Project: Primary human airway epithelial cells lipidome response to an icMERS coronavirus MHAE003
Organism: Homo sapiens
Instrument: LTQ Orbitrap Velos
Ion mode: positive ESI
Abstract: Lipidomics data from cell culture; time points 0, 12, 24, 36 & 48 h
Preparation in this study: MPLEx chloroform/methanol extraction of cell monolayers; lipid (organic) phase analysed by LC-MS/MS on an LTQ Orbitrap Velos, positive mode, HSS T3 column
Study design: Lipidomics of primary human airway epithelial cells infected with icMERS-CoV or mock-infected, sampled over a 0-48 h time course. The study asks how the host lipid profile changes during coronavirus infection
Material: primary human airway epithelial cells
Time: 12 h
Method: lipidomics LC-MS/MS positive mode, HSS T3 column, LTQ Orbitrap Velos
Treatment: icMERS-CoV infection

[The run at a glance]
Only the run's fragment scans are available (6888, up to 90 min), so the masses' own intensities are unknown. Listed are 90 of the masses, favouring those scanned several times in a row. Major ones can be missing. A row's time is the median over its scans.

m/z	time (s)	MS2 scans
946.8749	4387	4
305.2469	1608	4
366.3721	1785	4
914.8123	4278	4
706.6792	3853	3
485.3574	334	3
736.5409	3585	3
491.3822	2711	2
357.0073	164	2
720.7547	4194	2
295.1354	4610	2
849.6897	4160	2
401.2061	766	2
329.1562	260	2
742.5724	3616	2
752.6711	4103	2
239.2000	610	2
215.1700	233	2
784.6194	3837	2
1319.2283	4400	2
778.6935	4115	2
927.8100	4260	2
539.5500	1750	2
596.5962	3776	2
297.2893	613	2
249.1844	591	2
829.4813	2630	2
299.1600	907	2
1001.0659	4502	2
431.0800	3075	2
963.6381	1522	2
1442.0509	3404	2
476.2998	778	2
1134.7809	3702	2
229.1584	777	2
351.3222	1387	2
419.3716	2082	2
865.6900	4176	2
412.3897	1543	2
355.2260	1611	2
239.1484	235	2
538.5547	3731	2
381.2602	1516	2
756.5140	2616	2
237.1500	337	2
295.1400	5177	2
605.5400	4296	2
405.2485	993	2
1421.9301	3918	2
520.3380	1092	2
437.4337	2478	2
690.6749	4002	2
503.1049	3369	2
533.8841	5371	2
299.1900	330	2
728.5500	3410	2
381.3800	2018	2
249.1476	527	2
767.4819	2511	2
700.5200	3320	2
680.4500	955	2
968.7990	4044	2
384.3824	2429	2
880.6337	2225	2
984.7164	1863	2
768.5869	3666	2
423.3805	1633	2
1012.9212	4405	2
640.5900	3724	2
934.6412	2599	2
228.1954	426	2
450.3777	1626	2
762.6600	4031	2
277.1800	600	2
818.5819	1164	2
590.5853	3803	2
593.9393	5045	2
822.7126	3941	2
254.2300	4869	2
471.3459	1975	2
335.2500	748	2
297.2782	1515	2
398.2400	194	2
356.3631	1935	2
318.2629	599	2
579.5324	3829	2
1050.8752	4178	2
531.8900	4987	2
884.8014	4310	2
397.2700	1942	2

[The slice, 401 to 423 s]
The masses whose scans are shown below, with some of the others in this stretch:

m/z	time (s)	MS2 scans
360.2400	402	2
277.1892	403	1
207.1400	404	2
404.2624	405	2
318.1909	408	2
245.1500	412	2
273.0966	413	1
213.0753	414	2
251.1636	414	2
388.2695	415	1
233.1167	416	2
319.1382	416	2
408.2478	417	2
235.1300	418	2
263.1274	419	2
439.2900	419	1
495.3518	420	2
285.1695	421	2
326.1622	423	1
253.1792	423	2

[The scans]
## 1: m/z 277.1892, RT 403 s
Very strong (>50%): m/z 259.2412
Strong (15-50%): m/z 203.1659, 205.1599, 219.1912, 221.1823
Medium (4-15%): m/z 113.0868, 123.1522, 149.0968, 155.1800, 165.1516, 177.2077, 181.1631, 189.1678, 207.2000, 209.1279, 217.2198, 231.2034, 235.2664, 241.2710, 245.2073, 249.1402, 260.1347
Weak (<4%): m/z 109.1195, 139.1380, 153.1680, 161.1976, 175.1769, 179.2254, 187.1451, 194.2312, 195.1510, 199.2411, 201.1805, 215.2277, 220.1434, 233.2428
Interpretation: Best ion formula, uncertain: C16H25N2O2+. This scan alone may not settle the call. Some main peaks are unassigned, so the spectrum may be mixed.

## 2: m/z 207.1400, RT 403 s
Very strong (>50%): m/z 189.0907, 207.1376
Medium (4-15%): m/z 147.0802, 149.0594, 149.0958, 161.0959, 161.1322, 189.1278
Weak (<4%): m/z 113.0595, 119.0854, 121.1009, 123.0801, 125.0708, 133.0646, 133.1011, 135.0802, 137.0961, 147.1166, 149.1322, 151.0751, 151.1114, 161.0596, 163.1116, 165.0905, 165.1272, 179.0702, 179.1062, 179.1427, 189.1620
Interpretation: Composition C13H19O2+; not identified further.

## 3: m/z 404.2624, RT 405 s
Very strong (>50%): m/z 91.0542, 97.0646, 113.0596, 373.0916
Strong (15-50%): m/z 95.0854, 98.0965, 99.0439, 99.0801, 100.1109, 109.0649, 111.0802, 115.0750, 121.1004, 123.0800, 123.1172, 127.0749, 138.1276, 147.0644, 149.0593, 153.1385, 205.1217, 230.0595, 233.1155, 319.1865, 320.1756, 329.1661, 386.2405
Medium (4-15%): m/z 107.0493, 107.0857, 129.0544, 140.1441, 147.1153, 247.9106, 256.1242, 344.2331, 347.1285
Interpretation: Best ion formula, uncertain: C20H38NO7+.
Peak assignments:
  205.1217 C13H17O2+
  149.0593 C9H9O2+
  147.0644 C6H11O4+
  140.1441 C9H18N+
  138.1276 C9H16N+
  129.0544 C6H9O3+
  127.0749 C7H11O2+
  123.1172 C9H15+
  123.0800 C8H11O+
  121.1004 C9H13+
  115.0750 C6H11O2+
  113.0596 C6H9O2+
  111.0802 C7H11O+
  109.0649 C7H9O+
  107.0857 C8H11+
  107.0493 C7H7O+
  100.1109 C6H14N+
  99.0801 C6H11O+
  99.0439 C5H7O2+
  98.0965 C6H12N+
  97.0646 C6H9O+
  95.0854 C7H11+
  91.0542 C7H7+

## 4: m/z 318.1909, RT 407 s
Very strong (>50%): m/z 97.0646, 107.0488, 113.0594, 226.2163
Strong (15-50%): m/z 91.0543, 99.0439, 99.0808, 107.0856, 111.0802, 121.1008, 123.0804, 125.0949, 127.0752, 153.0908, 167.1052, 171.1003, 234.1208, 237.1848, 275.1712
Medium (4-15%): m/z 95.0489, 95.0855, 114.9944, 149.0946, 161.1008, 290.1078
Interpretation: Best ion formula, uncertain: C15H28NO6+. The call may need more than this one scan.
Peak assignments:
  171.1003 C9H15O3+ (loss of C6H13NO3)
  153.0908 C9H13O2+ (loss of C6H15NO4)
  127.0752 C7H11O2+ (loss of C8H17NO4)
  125.0949 C8H13O+ (loss of C7H15NO5)
  123.0804 C8H11O+ (loss of C7H17NO5)
  121.1008 C9H13+ (loss of C6H15NO6)
  113.0594 C6H9O2+
  111.0802 C7H11O+
  107.0856 C8H11+
  107.0488 C7H7O+
  99.0808 C6H11O+
  99.0439 C5H7O2+
  97.0646 C6H9O+
  95.0855 C7H11+
  95.0489 C6H7O+
  91.0543 C7H7+

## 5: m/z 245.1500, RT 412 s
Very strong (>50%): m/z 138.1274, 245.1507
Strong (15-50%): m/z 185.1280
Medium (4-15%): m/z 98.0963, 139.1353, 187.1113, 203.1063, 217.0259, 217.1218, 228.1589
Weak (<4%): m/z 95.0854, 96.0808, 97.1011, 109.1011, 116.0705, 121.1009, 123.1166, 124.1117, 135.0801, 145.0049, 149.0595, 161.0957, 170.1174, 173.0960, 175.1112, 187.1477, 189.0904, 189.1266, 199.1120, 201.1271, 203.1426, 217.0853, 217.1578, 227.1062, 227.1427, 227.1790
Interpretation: Ion C11H21N2O4+, likely [M+H]+ of C11H20N2O4; structure open.
Peak assignments:
  245.1507 precursor
  185.1280 C9H17N2O2+ (loss of C2H4O2)
  149.0595 C9H9O2+
  138.1274 C9H16N+ (loss of C2H5NO4)
  123.1166 C9H15+ (loss of C2H6N2O4)
  116.0705 C5H10NO2+ (loss of C6H11NO2)
  98.0963 C6H12N+ (loss of C5H9NO4)

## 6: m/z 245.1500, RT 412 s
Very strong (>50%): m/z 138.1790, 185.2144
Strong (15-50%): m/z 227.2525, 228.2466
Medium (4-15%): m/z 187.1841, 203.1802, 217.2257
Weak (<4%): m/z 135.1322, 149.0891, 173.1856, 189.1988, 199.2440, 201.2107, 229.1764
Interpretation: Best ion formula, uncertain: C11H21N2O4+. This scan alone may not settle the call. Some main peaks are unassigned, so the spectrum may be mixed.

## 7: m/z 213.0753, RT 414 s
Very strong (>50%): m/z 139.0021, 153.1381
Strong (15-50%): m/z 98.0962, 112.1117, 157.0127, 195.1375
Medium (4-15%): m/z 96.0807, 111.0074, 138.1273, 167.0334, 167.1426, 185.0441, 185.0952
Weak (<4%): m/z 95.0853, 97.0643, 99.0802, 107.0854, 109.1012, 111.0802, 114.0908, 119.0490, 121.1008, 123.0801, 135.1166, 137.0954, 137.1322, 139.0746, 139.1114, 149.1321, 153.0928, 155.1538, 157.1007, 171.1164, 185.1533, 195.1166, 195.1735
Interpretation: Best ion formula, uncertain: C10H13O5+. This scan alone may not settle the call.

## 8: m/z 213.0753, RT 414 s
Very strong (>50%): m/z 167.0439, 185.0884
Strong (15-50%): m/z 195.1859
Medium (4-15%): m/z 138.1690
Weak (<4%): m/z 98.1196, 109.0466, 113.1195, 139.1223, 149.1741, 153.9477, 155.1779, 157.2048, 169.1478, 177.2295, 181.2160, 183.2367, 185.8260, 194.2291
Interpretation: Best ion formula, uncertain: C10H13O5+. This scan alone may not settle the call. Some main peaks are unassigned, so the spectrum may be mixed.

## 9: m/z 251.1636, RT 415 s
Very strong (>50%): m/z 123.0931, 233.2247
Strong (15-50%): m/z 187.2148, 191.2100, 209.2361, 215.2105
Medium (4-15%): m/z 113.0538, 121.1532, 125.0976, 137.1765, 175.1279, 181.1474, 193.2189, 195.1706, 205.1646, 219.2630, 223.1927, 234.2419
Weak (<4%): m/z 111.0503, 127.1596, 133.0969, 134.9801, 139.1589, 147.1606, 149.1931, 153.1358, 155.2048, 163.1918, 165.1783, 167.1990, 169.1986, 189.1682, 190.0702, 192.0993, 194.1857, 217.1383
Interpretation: Composition C15H23O3+; not identified further. This scan alone may not settle the call. Some main peaks are unassigned, so the spectrum may be mixed.

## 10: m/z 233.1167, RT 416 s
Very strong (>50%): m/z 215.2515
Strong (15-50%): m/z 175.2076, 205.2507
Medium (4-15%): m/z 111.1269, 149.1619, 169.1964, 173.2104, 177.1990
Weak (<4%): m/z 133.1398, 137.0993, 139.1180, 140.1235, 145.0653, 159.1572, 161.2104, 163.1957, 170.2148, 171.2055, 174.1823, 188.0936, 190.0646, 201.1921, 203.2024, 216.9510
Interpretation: Composition C14H17O3+; not identified further. This scan alone may not settle the call. Some main peaks are unassigned, so the spectrum may be mixed.

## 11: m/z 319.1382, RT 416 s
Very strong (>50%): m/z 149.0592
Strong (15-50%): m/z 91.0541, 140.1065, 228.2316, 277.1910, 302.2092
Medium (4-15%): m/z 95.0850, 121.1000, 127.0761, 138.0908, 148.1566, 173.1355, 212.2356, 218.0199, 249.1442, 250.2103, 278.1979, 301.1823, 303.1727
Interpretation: Best ion formula, uncertain: C14H23O8+. This scan alone may not settle the call.

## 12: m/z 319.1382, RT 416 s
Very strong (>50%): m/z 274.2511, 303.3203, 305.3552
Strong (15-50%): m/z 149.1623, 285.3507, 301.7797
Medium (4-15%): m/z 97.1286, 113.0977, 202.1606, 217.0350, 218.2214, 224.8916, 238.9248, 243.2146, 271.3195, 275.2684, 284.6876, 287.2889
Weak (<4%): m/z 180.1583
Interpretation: Best ion formula, uncertain: C14H23O8+. This scan alone may not settle the call. Some main peaks are unassigned, so the spectrum may be mixed.

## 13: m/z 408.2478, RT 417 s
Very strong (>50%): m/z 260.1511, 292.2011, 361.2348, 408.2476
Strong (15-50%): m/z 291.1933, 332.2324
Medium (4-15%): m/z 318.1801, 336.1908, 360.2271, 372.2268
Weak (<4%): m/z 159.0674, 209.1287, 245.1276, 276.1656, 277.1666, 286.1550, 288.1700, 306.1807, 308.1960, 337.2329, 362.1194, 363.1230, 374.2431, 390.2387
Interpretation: Formula candidates: C21H34N3O5+, score 0.46.

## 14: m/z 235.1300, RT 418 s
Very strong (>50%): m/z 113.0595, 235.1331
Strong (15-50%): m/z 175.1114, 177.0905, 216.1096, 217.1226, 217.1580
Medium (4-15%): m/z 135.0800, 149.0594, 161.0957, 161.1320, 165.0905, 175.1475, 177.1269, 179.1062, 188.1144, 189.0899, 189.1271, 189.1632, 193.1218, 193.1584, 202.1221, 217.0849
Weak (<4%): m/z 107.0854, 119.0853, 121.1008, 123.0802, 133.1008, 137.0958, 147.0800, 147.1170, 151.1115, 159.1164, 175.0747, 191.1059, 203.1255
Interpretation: Best ion formula, uncertain: C14H19O3+.
Peak assignments:
  235.1331 precursor
  217.1226 C14H17O2+ (loss of H2O)
  193.1218 C12H17O2+ (loss of C2H2O)
  189.1271 C13H17O+ (loss of CH2O2)
  189.0899 C12H13O2+ (loss of C2H6O)
  179.1062 C11H15O2+ (loss of C3H4O)
  177.1269 C12H17O+ (loss of C2H2O2)
  177.0905 C11H13O2+ (loss of C3H6O)
  175.1114 C12H15O+ (loss of C2H4O2)
  165.0905 C10H13O2+ (loss of C4H6O)
  161.1320 C12H17+ (loss of C2H2O3)
  161.0957 C11H13O+ (loss of C3H6O2)
  149.0594 C9H9O2+ (loss of C5H10O)
  135.0800 C9H11O+ (loss of C5H8O2)
  113.0595 C6H9O2+ (loss of C8H10O)

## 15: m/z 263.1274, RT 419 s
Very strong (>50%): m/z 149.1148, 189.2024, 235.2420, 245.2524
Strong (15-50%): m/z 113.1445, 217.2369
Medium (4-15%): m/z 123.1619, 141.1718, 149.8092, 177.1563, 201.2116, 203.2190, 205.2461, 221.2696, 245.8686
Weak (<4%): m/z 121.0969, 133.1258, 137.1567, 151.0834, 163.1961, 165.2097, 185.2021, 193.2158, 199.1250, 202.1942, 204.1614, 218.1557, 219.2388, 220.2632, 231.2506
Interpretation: Composition C15H19O4+; not identified further. This scan alone may not settle the call. Some main peaks are unassigned, so the spectrum may be mixed.

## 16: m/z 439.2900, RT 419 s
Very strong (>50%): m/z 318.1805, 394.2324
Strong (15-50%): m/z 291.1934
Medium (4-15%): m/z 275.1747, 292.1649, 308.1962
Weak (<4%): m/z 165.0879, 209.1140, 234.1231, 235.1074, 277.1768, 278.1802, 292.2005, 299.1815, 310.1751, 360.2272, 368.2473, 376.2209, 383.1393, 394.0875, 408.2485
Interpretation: Mass differences fit C2H7N to 394.2324. Formula candidates: C22H39N4O5+, score 0.10.

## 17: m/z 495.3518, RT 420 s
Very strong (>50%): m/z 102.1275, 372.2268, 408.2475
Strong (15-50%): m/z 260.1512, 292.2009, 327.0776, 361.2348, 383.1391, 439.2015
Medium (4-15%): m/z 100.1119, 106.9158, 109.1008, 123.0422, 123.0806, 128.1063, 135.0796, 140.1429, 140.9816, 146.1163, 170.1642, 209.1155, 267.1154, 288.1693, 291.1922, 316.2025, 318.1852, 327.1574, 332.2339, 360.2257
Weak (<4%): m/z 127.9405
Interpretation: Fragments with one fitting formula: 170.1642 C9H20N3+, 140.1429 C9H18N+, 123.0806 C8H11O+, 109.1008 C8H13+, 102.1275 C6H16N+, 100.1119 C6H14N+.

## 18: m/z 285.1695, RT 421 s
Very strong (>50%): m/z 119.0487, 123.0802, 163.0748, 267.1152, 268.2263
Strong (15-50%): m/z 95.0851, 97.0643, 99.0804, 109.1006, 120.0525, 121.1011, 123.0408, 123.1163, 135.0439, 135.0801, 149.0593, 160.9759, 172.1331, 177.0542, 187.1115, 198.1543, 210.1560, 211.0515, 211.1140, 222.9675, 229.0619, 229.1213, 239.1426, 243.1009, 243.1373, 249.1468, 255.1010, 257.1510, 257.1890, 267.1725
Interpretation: Mass differences fit C6H10O5 to 123.1163. Fragments with one fitting formula: 123.1163 C9H15+, 121.1011 C9H13+, 109.1006 C8H13+, 95.0851 C7H11+.

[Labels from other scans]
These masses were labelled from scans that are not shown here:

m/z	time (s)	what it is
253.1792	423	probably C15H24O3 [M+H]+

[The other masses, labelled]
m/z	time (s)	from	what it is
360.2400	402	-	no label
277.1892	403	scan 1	tentatively C16H25N2O2+ (the spectrum may be mixed)
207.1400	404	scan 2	probably C13H19O2+
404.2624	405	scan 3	tentatively C20H38NO7+
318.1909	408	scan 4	tentatively C15H28NO6+
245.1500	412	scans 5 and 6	probably C11H20N2O4 [M+H]+
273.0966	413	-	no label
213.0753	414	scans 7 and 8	tentatively C10H13O5+
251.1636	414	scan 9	probably C15H23O3+ (the spectrum may be mixed)
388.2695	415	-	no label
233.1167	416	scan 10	probably C14H17O3+ (the spectrum may be mixed)
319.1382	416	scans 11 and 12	tentatively C14H23O8+
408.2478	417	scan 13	no label
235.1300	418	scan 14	tentatively C14H19O3+
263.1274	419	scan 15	probably C15H19O4+ (the spectrum may be mixed)
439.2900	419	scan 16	no label
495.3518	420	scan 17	no label
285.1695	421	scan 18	no label
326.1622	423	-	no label